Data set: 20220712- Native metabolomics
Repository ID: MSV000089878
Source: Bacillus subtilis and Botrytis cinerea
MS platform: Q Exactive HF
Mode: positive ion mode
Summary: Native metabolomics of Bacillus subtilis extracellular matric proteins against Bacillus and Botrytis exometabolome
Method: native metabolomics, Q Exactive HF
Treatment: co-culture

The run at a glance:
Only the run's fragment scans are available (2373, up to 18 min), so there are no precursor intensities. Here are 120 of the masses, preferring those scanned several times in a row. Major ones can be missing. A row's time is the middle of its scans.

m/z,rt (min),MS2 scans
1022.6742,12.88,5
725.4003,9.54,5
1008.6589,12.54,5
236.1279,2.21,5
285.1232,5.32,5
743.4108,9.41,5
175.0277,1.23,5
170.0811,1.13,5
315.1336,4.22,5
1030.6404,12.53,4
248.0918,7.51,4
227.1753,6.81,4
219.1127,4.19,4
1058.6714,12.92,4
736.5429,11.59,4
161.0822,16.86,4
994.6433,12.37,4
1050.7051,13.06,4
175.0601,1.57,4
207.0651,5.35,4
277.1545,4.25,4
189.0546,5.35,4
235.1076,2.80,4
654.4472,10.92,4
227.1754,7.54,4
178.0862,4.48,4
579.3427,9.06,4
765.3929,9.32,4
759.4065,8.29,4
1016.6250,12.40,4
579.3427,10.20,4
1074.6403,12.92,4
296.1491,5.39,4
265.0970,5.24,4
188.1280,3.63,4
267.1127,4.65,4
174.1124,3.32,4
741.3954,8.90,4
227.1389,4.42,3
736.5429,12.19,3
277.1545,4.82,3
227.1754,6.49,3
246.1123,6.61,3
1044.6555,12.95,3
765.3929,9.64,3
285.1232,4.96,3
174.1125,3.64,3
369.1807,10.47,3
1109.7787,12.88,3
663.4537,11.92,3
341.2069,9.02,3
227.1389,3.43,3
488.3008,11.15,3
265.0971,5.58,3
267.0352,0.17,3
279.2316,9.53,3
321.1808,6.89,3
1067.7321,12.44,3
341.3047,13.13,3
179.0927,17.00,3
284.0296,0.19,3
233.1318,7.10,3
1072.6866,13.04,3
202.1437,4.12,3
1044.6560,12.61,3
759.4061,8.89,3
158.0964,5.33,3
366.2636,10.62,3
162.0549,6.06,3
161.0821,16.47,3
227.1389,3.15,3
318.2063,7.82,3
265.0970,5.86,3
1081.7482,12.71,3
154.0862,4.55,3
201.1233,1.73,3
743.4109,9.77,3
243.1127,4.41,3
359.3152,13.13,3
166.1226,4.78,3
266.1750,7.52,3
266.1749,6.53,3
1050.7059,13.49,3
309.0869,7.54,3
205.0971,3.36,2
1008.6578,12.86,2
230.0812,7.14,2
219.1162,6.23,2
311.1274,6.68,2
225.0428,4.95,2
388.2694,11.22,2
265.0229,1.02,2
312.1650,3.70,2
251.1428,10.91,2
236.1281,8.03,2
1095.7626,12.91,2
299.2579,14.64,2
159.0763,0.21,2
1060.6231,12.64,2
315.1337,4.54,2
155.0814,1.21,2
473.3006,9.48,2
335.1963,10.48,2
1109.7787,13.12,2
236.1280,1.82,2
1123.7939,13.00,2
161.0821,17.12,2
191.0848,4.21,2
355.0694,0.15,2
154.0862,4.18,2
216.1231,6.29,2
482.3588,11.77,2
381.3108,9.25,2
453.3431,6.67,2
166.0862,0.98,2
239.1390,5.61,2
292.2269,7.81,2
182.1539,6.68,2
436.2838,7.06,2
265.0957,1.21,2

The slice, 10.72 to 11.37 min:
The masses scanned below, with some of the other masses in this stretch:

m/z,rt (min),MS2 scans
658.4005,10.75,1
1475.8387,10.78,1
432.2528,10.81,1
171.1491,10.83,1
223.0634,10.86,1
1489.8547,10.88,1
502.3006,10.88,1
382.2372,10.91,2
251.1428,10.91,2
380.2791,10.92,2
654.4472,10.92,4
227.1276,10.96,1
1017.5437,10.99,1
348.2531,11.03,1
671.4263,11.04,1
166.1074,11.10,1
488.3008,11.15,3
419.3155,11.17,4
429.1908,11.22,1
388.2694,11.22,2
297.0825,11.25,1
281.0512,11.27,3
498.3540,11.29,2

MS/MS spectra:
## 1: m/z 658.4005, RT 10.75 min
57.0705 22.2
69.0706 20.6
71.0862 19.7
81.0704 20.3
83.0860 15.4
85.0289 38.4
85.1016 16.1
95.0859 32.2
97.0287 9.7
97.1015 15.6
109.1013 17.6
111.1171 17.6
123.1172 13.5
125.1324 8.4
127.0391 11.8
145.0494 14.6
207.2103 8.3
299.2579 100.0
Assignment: Ion formula probably C30H60NO14+.
Annotated peaks:
- 57.0705: C4H9+
- 69.0706: C5H9+
- 71.0862: C5H11+
- 81.0704: C6H9+
- 83.0860: C6H11+
- 85.0289: C4H5O2+
- 85.1016: C6H13+
- 95.0859: C7H11+
- 97.0287: C5H5O2+
- 97.1015: C7H13+
- 109.1013: C8H13+
- 111.1171: C8H15+
- 123.1172: C9H15+
- 125.1324: C9H17+
- 127.0391: C6H7O3+
- 145.0494: C6H9O4+
- 207.2103: C15H27+
- 299.2579: C18H35O3+

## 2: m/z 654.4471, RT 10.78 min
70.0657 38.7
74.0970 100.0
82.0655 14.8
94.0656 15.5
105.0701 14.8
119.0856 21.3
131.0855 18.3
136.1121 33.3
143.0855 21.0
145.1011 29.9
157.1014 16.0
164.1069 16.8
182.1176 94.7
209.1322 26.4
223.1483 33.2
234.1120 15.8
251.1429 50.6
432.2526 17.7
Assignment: Small ions: 164.1069 C10H14NO+, 157.1014 C12H13+, 145.1011 C11H13+, 143.0855 C11H11+, 136.1121 C9H14N+, 131.0855 C10H11+, 119.0856 C9H11+, 105.0701 C8H9+, 94.0656 C6H8N+, 82.0655 C5H8N+, 74.0970 C4H12N+, 70.0657 C4H8N+. Often a marker: 70.0657 (proline immonium); isomers are possible. Formula candidates: C38H60N3O6+ 0.13. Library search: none.

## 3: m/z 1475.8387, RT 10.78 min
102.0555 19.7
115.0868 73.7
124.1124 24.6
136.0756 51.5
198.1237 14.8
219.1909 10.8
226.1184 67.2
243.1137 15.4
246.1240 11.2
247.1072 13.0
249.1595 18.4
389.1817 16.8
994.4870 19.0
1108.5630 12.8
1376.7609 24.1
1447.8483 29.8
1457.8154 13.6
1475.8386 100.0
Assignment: Ion C74H115N12O19+, likely [M+H]+ of C74H114N12O19; structure open. Likely class: Peptidomimetics.
Candidates for C74H114N12O19 [M+H]+, with the chance of each:
- SNA-60-367-17, CCC(C)C1N=C(O)C(Cc2ccc(O)cc2)N=C(O)C(CCC(N)=O)N=C(O)C2CCCN2C(=O)C(C(C)C)N=C(O)C(CCC(=O)O)N=C(O)C(C(C)O)N=C(O)C(NC(=O)C(CCCN)NC(=O)C(CCC(=O)O)NC(=O)CCCCCCCCCCCCC(C)C)Cc2ccc(cc2)OC1=O, p=0.19
- SNA-60-367-18, CCCCCCCCCCCCCCCC(=O)NC(CCC(=O)O)C(=O)NC(CCCN)C(=O)NC1Cc2ccc(cc2)OC(=O)C(C(C)CC)N=C(O)C(Cc2ccc(O)cc2)N=C(O)C(CCC(N)=O)N=C(O)C2CCCN2C(=O)C(C(C)C)N=C(O)C(CCC(=O)O)N=C(O)C(C(C)O)N=C1O, p=0.16
- other, p=0.65
Annotated peaks:
- 102.0555: C4H8NO2+
- 115.0868: C5H11N2O+
- 124.1124: C8H14N+
- 136.0756: C8H10NO+
- 198.1237: C9H16N3O2+
- 226.1184: C10H16N3O3+
- 243.1137: C14H15N2O2+
- 246.1240: C13H16N3O2+
- 247.1072: C11H13N5O2+•
- 249.1595: C14H21N2O2+
- 1376.7609: C70H106N9O19+ loss of C4H9N3
- 1447.8483: C73H115N12O18+ loss of CO
- 1475.8386: precursor

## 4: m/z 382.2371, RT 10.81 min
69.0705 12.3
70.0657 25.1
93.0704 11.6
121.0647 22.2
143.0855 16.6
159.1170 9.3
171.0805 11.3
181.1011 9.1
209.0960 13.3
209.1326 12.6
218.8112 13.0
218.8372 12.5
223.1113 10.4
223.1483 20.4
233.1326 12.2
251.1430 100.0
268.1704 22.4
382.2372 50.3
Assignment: The ion is C24H32NO3+.
Annotated peaks:
- 69.0705: C5H9+
- 70.0657: C4H8N+
- 93.0704: C7H9+
- 121.0647: C8H9O+
- 143.0855: C11H11+
- 159.1170: C12H15+
- 171.0805: C12H11O+
- 181.1011: C14H13+
- 209.0960: C15H13O+ loss of C9H19NO2
- 209.1326: C16H17+ loss of C8H15NO3
- 223.1113: C16H15O+ loss of C8H17NO2
- 223.1483: C17H19+ loss of C7H13NO3
- 233.1326: C18H17+ loss of C6H15NO3
- 251.1430: C18H19O+ loss of C6H13NO2
- 268.1704: C18H22NO+ loss of C6H10O2
- 382.2372: precursor

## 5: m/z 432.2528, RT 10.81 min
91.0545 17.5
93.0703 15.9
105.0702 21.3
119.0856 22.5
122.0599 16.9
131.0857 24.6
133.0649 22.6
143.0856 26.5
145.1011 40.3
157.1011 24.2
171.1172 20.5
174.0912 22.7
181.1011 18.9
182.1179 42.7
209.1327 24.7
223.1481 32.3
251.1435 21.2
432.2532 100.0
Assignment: The ion is C28H34NO3+.
Annotated peaks:
- 91.0545: C7H7+
- 93.0703: C7H9+
- 105.0702: C8H9+
- 119.0856: C9H11+
- 122.0599: C7H8NO+
- 131.0857: C10H11+
- 133.0649: C9H9O+
- 143.0856: C11H11+
- 145.1011: C11H13+
- 157.1011: C12H13+
- 171.1172: C13H15+
- 174.0912: C11H12NO+
- 181.1011: C14H13+
- 182.1179: C10H16NO2+
- 209.1327: C16H17+
- 223.1481: C17H19+
- 251.1435: C18H19O+ loss of C10H15NO2
- 432.2532: precursor

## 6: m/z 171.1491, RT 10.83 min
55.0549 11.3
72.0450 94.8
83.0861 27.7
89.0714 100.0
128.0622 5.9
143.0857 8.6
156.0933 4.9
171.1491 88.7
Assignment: Ion C9H19N2O+, likely [M+H]+ of C9H18N2O; structure open.
Candidates for C9H18N2O [M+H]+, with the chance of each:
- 3-Cyclohexyl-1,1-dimethylurea, CN(C)C(=O)NC1CCCCC1, p=0.28
- other, p=0.72
Annotated peaks:
- 55.0549: C4H7+ loss of C5H12N2O
- 72.0450: C3H6NO+ loss of C6H13N
- 83.0861: C6H11+ loss of C3H8N2O
- 89.0714: C3H9N2O+ loss of C6H10
- 171.1491: precursor

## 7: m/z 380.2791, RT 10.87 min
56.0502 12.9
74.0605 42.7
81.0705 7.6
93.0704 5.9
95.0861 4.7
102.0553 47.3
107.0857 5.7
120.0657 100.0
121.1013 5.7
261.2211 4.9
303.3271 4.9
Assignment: Ion C22H38NO4+, likely [M+H]+ of C22H37NO4; structure open.
Annotated peaks:
- 56.0502: C3H6N+
- 74.0605: C3H8NO+
- 81.0705: C6H9+
- 93.0704: C7H9+
- 95.0861: C7H11+
- 102.0553: C4H8NO2+
- 107.0857: C8H11+
- 120.0657: C4H10NO3+
- 121.1013: C9H13+
- 261.2211: C18H29O+ loss of C4H9NO3

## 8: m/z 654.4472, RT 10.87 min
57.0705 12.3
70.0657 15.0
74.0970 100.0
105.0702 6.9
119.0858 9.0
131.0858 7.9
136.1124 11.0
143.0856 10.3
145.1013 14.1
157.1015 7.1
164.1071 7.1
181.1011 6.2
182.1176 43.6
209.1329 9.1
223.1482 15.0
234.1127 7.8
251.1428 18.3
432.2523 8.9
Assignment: Small ions: 164.1071 C10H14NO+, 157.1015 C12H13+, 145.1013 C11H13+, 143.0856 C11H11+, 136.1124 C9H14N+, 131.0858 C10H11+, 119.0858 C9H11+, 105.0702 C8H9+, 74.0970 C4H12N+, 70.0657 C4H8N+. Formula candidates: C38H60N3O6+ 0.25. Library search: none.

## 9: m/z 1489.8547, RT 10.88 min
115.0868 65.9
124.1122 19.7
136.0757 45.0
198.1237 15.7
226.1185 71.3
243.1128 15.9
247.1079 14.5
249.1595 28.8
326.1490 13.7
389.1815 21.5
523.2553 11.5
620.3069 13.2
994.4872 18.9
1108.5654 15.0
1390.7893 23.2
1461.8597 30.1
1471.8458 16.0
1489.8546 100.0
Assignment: Tentatively SNA-60-367-23, CCC(C)C1NC(=O)C(Cc2ccc(O)cc2)NC(=O)C(CCC(N)=O)NC(=O)C2CCCN2C(=O)C(C(C)C)NC(=O)C(CCC(=O)O)NC(=O)C(C(C)O)NC(=O)C(NC(=O)C(CCCN)NC(=O)C(CCC(=O)O)NC(=O)CCCCCCCCCCCCCC(C)C)Cc2ccc(cc2)OC1=O or a related isomer (C75H116N12O19, [M+H]+). Likely class: Peptidomimetics.
Candidates for C75H116N12O19 [M+H]+, with the chance of each:
- SNA-60-367-23, CCC(C)C1NC(=O)C(Cc2ccc(O)cc2)NC(=O)C(CCC(N)=O)NC(=O)C2CCCN2C(=O)C(C(C)C)NC(=O)C(CCC(=O)O)NC(=O)C(C(C)O)NC(=O)C(NC(=O)C(CCCN)NC(=O)C(CCC(=O)O)NC(=O)CCCCCCCCCCCCCC(C)C)Cc2ccc(cc2)OC1=O, p=0.23
- SNA-60-367-21, CCC(C)CCCCCCCCCCCCC(=O)NC(CCC(=O)O)C(=O)NC(CCCN)C(=O)NC1Cc2ccc(cc2)OC(=O)C(C(C)CC)NC(=O)C(Cc2ccc(O)cc2)NC(=O)C(CCC(N)=O)NC(=O)C2CCCN2C(=O)C(C(C)C)NC(=O)C(CCC(=O)O)NC(=O)C(C(C)O)NC1=O, p=0.15
- other, p=0.62
Annotated peaks:
- 115.0868: C5H11N2O+
- 124.1122: C8H14N+
- 136.0757: C8H10NO+
- 198.1237: C9H16N3O2+
- 226.1185: C10H16N3O3+
- 243.1128: C14H15N2O2+
- 247.1079: C13H15N2O3+
- 249.1595: C14H21N2O2+
- 326.1490: C16H18N6O2+•
- 1390.7893: C70H108N11O18+ loss of C5H9NO
- 1461.8597: C74H117N12O18+ loss of CO
- 1471.8458: C75H115N12O18+ loss of H2O
- 1489.8546: precursor

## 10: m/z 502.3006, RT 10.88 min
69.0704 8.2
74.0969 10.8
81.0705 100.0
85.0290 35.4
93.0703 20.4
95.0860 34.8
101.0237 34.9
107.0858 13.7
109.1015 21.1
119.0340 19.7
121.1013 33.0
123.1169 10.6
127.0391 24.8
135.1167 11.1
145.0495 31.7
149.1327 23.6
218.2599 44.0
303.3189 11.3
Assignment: Ion C25H44NO9+, likely [M+NH4]+ of C25H40O9; structure open.
Annotated peaks:
- 69.0704: C5H9+
- 81.0705: C6H9+
- 85.0290: C4H5O2+
- 93.0703: C7H9+
- 95.0860: C7H11+
- 101.0237: C4H5O3+
- 107.0858: C8H11+
- 109.1015: C8H13+
- 119.0340: C4H7O4+
- 121.1013: C9H13+
- 123.1169: C9H15+
- 127.0391: C6H7O3+
- 135.1167: C10H15+
- 145.0495: C6H9O4+
- 149.1327: C11H17+

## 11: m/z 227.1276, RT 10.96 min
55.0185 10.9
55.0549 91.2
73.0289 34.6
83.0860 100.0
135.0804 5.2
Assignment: Ion C12H19O4+, likely [M+H]+ of C12H18O4; structure open.
Candidates for C12H18O4 [M+H]+, with the chance of each:
- 1,6-Bis(acryloyloxy)hexane, C=CC(=O)OCCCCCCOC(=O)C=C, p=0.49
- (3-methyl-5-prop-2-enoyloxypentyl) prop-2-enoate, C=CC(=O)OCCC(C)CCOC(=O)C=C, p=0.07
- 2-prop-2-enoyloxyhexyl prop-2-enoate, C=CC(=O)OCC(CCCC)OC(=O)C=C, p=0.04
- 5-prop-2-enoyloxyhexyl prop-2-enoate, C=CC(=O)OCCCCC(C)OC(=O)C=C, p=0.04
- other, p=0.36
Annotated peaks:
- 55.0185: C3H3O+ loss of C9H16O3
- 55.0549: C4H7+ loss of C8H12O4
- 73.0289: C3H5O2+ loss of C9H14O2
- 83.0860: C6H11+ loss of C6H8O4
- 135.0804: C9H11O+ loss of C3H8O3

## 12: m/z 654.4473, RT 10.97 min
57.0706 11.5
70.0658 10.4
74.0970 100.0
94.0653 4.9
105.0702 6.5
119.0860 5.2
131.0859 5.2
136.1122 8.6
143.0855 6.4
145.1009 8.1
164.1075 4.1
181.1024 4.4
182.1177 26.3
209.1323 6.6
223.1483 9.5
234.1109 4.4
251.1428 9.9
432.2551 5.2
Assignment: Small ions: 143.0855 C11H11+, 136.1122 C9H14N+, 131.0859 C10H11+, 119.0860 C9H11+, 105.0702 C8H9+, 74.0970 C4H12N+. Formula candidates: C38H60N3O6+ 0.13. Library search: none.

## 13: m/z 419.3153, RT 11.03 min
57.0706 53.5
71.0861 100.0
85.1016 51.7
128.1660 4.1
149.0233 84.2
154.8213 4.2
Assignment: Small ions: 149.0233 C8H5O3+, 85.1016 C6H13+, 71.0861 C5H11+. Often a marker: 149.0233 (phthalate); isomers are possible. No confident formula. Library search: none.

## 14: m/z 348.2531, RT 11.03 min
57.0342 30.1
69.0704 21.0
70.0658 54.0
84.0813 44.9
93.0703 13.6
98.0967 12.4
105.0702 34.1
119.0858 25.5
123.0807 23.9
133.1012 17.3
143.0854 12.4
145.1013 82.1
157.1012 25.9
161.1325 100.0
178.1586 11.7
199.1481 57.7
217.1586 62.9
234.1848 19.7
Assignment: The ion is C21H34NO3+.
Annotated peaks:
- 57.0342: C3H5O+
- 69.0704: C5H9+
- 70.0658: C4H8N+
- 84.0813: C5H10N+
- 93.0703: C7H9+
- 98.0967: C6H12N+
- 105.0702: C8H9+
- 119.0858: C9H11+
- 123.0807: C8H11O+
- 133.1012: C10H13+
- 143.0854: C11H11+
- 145.1013: C11H13+
- 157.1012: C12H13+ loss of C9H21NO3
- 161.1325: C12H17+ loss of C9H17NO3
- 178.1586: C12H20N+ loss of C9H14O3
- 199.1481: C15H19+ loss of C6H15NO3
- 217.1586: C15H21O+ loss of C6H13NO2
- 234.1848: C15H24NO+ loss of C6H10O2

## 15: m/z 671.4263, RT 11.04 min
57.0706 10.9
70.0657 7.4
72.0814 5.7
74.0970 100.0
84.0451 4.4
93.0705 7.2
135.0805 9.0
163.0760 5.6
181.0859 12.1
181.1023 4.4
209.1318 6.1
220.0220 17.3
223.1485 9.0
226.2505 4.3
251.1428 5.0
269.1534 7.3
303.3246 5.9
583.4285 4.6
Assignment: Small ions: 135.0805 C9H11O+, 93.0705 C7H9+, 74.0970 C4H12N+, 72.0814 C4H10N+, 70.0657 C4H8N+. No confident formula. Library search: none.

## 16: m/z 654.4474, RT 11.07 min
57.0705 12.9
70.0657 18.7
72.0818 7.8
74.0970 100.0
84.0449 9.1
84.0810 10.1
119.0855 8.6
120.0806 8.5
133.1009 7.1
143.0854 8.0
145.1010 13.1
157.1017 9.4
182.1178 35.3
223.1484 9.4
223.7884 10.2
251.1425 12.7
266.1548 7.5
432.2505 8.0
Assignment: Small ions: 157.1017 C12H13+, 145.1010 C11H13+, 143.0854 C11H11+, 120.0806 C8H10N+, 119.0855 C9H11+, 84.0810 C5H10N+, 84.0449 C4H6NO+, 74.0970 C4H12N+, 70.0657 C4H8N+, 57.0705 C4H9+. Often a marker: 70.0657 (proline immonium); isomers are possible. Formula candidates: C38H60N3O6+ 0.32. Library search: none.

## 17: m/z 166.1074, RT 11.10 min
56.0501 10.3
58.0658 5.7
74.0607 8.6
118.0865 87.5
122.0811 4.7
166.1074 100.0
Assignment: [M+H]+ of C6H15NO4; best candidate, uncertain: 2-hydroxy-N,N-bis(2-hydroxyethyl)ethanamine oxide, [O-][N+](CCO)(CCO)CCO. Likely class: Organonitrogen compounds.
Candidates for C6H15NO4 [M+H]+, with the chance of each:
- 2-hydroxy-N,N-bis(2-hydroxyethyl)ethanamine oxide, [O-][N+](CCO)(CCO)CCO, p=0.63
- other, p=0.37
Annotated peaks:
- 56.0501: C3H6N+
- 58.0658: C3H8N+ loss of C3H8O4
- 74.0607: C3H8NO+ loss of C3H8O3
- 118.0865: C5H12NO2+ loss of CH4O2
- 122.0811: C4H12NO3+ loss of C2H4O
- 166.1074: precursor

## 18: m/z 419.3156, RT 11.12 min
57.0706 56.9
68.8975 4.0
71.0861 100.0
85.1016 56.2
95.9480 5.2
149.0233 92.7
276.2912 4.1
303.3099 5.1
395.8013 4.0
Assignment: Small ions: 149.0233 C8H5O3+, 85.1016 C6H13+, 71.0861 C5H11+. Often a marker: 149.0233 (phthalate); isomers are possible. No confident formula. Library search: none.

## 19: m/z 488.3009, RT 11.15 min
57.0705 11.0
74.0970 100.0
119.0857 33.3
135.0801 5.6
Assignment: Formula candidates: C28H42NO6+ 0.74. Under C28H42NO6+: assigned ions: 135.0801 C9H11O+, 119.0857 C9H11+, 74.0970 C4H12N+, 57.0705 C4H9+. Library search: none.

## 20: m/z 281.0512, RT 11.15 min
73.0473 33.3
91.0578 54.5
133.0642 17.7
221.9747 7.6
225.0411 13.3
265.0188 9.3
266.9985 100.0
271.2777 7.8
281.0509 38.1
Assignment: Likely siloxane background ion.

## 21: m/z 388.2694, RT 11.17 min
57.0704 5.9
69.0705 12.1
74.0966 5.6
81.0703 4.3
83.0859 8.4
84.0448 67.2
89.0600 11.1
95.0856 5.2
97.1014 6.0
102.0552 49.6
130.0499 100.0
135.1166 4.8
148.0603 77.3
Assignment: Ion C20H38NO6+, likely [M+H]+ of C20H37NO6; structure open.
Annotated peaks:
- 57.0704: C4H9+
- 69.0705: C5H9+
- 74.0966: C4H12N+
- 81.0703: C6H9+
- 83.0859: C6H11+
- 84.0448: C4H6NO+
- 89.0600: C4H9O2+
- 95.0856: C7H11+
- 97.1014: C7H13+
- 102.0552: C4H8NO2+
- 130.0499: C5H8NO3+
- 135.1166: C10H15+
- 148.0603: C5H10NO4+

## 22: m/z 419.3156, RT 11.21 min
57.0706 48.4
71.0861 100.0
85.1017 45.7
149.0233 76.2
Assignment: Small ions: 149.0233 C8H5O3+, 85.1017 C6H13+, 71.0861 C5H11+. Often a marker: 149.0233 (phthalate); isomers are possible. No confident formula. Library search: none.

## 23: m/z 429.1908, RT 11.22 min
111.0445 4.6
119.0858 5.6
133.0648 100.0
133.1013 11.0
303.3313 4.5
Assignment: Ion formula probably C24H29O7+.
Annotated peaks:
- 111.0445: C6H7O2+
- 119.0858: C9H11+
- 133.0648: C9H9O+
- 133.1013: C10H13+

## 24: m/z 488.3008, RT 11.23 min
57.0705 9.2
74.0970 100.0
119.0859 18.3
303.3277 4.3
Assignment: Small ions: 119.0859 C9H11+, 74.0970 C4H12N+, 57.0705 C4H9+. No confident formula. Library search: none.

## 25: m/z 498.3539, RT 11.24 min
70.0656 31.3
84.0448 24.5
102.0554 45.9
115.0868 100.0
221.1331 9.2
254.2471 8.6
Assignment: Ion C26H48N3O6+, likely [M+H]+ of C26H47N3O6; structure open.
Annotated peaks:
- 70.0656: C4H8N+
- 84.0448: C4H6NO+
- 102.0554: C4H8NO2+
- 115.0868: C5H11N2O+
- 221.1331: C17H17+

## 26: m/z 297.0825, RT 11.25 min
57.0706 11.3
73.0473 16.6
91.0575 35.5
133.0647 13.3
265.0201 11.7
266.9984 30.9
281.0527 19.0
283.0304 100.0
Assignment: Likely iron adduct ion: FeC10H25O4S+.

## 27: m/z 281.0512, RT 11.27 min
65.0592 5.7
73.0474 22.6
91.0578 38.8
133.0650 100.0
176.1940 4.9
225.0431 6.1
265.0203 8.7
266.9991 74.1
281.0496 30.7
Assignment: Likely siloxane background ion.

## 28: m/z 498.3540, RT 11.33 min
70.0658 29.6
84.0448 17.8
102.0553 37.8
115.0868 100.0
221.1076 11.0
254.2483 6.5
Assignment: Ion C26H48N3O6+, likely [M+H]+ of C26H47N3O6; structure open.
Annotated peaks:
- 70.0658: C4H8N+
- 84.0448: C4H6NO+
- 102.0553: C4H8NO2+
- 115.0868: C5H11N2O+
- 221.1076: C15H13N2+
- 254.2483: C16H32NO+

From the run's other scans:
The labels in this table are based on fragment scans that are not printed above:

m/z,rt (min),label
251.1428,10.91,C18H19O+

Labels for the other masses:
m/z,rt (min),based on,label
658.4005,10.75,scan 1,tentatively C30H60NO14+
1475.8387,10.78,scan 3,probably C74H114N12O19 [M+H]+
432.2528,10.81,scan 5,C28H34NO3+
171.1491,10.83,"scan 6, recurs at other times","probably C9H18N2O [M+H]+ (perhaps background, or a peak's tail)"
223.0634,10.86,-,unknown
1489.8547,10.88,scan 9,"tentatively SNA-60-367-23 or an isomer, C75H116N12O19 [M+H]+"
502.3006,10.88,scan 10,probably C25H40O9 [M+NH4]+
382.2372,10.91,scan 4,C24H32NO3+
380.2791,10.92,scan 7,probably C22H37NO4 [M+H]+
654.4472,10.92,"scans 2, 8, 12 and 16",unknown
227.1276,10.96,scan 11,probably C12H18O4 [M+H]+
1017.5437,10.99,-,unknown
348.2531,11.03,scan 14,C21H34NO3+
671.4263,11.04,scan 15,unknown
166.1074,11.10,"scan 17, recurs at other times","tentatively 2-hydroxy-N,N-bis(2-hydroxyethyl)ethanamine oxide, C6H15NO4 [M+H]+, usually a lab contaminant (perhaps background, or a peak's tail)"
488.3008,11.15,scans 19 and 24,unknown
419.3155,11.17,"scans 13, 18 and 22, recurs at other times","unknown (perhaps background, or a peak's tail)"
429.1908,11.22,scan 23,tentatively C24H29O7+
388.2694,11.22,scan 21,probably C20H37NO6 [M+H]+
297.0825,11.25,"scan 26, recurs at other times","probably an iron adduct ion (perhaps background, or a peak's tail)"
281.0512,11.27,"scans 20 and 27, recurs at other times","probably a siloxane background ion (perhaps background, or a peak's tail)"
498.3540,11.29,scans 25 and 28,probably C26H47N3O6 [M+H]+